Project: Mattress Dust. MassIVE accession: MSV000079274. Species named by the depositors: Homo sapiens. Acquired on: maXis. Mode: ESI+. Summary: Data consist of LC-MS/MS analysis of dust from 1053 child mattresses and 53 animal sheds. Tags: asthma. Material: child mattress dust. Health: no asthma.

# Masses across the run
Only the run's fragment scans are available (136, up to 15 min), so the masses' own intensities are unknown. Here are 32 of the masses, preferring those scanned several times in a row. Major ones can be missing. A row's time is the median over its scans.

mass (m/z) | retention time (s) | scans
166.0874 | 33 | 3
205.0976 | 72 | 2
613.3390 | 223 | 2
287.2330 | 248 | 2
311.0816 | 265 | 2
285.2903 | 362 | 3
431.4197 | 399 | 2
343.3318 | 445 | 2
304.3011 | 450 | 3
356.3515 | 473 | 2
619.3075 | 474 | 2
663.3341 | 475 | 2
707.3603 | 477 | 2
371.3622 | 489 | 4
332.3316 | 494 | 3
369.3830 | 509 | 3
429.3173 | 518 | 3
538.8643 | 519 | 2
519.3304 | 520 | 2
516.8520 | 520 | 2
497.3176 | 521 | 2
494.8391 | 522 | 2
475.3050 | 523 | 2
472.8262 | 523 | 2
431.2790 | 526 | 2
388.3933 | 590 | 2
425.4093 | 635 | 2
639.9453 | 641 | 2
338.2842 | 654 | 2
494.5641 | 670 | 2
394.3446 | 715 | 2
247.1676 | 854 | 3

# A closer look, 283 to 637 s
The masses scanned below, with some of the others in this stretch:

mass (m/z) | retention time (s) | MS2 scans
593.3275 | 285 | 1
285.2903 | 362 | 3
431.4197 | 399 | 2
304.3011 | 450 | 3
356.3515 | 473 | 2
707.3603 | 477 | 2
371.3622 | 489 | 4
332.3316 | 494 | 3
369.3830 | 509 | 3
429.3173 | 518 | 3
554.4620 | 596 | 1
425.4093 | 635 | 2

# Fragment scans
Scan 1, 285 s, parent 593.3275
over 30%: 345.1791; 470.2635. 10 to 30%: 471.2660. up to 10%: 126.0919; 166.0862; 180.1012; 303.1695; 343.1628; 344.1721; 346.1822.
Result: C33H45N4O6+; most likely C33H44N4O6 as [M+H]+. No structure assigned. Estimated probability 0.99. Likely class: Tetrapyrroles and derivatives.
Annotated peaks: 166.0862 C9H12NO2+; 180.1012 C10H14NO2+
Chance of each structure for C33H44N4O6 [M+H]+: Urobilinogen, CCC1=C(C)C(Cc2[nH]c(Cc3[nH]c(CC4NC(=O)C(C)=C4CC)c(C)c3CCC(=O)O)c(CCC(=O)O)c2C)NC1=O, p=0.49; CCC1=C(C)C(Cc2[nH]c(Cc3[nH]c(CC4NC(=O)C(CC)=C4C)c(C)c3CCC(=O)O)c(CCC(=O)O)c2C)NC1=O, p=0.03; CCC=C(C)C(Cc1[nH]c(C=C2N=C(CC3NC(=O)C(C)=C3CC)C(C)=C2CCC(=O)O)c(CCC(=O)O)c1C)NC=O, p=0.03; other, p=0.45

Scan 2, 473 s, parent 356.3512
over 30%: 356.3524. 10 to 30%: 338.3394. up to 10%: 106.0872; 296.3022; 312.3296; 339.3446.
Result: Ion formula C22H46NO2+; adduct and structure open. Estimated probability 0.93.
Annotated peaks: 106.0872 C4H12NO2+; 312.3296 C20H42NO+ (loss of C2H4O); 338.3394 C22H44NO+ (loss of H2O); 356.3524 C22H46NO2+ precursor
Chance of each structure for C22H45NO2 [M+H]+: N-butyl-12-hydroxyoctadecanamide, CCCCCCC(O)CCCCCCCCCCC(=O)NCCCC, p=0.11; N-dodecyl-5-hydroxydecanamide, CCCCCCCCCCCCNC(=O)CCCC(O)CCCCC, p=0.06; n-oleyldiethanolamine, CCCCCCCCC=CCCCCCCCCN(CCO)CCO, p=0.06; N-(4-hydroxybutyl)octadecanamide, CCCCCCCCCCCCCCCCCC(=O)NCCCCO, p=0.06; 6-(hexadecylamino)hexanoic acid, CCCCCCCCCCCCCCCCNCCCCCC(=O)O, p=0.05; other, p=0.66

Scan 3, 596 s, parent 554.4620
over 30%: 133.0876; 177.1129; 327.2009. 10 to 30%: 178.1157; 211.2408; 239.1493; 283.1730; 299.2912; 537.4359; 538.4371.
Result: Ion formula C29H64NO8+; adduct and structure open. Estimated probability 1.00.
Annotated peaks: 211.2408 C15H31+; 239.1493 C10H23O6+; 283.1730 C12H27O7+; 299.2912 C19H39O2+; 327.2009 C14H31O8+; 537.4359 C29H61O8+ (loss of NH3); 538.4371 C28H60NO8+ (loss of CH4)

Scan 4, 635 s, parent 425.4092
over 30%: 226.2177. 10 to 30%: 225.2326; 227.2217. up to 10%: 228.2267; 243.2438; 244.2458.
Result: C26H53N2O2+; most likely C26H52N2O2 as [M+H]+. No structure assigned. Estimated probability 0.96. Likely class: Fatty Acyls.
Annotated peaks: 225.2326 C14H29N2+; 226.2177 C14H28NO+; 243.2438 C14H31N2O+
Chance of each structure for C26H52N2O2 [M+H]+: N-[2-(dodecanoylamino)ethyl]dodecanamide, CCCCCCCCCCCC(=O)NCCNC(=O)CCCCCCCCCCC, p=0.48; 14-(dodecanoylamino)tetradecanamide, CCCCCCCCCCCC(=O)NCCCCCCCCCCCCCC(N)=O, p=0.03; other, p=0.49

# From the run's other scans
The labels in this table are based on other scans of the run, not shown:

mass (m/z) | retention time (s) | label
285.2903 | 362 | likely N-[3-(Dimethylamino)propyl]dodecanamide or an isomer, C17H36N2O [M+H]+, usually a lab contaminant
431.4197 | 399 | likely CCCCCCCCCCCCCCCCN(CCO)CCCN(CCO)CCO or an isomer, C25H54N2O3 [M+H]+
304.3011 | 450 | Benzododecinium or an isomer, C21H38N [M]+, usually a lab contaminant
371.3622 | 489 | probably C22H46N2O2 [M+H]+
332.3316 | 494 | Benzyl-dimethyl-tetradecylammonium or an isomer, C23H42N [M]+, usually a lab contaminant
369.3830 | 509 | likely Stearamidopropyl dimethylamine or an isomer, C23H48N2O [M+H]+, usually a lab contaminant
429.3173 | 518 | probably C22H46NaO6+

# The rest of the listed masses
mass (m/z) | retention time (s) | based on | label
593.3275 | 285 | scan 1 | probably C33H44N4O6 [M+H]+
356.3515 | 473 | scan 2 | C22H46NO2+
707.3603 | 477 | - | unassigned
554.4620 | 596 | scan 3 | C29H64NO8+
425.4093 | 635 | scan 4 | probably C26H52N2O2 [M+H]+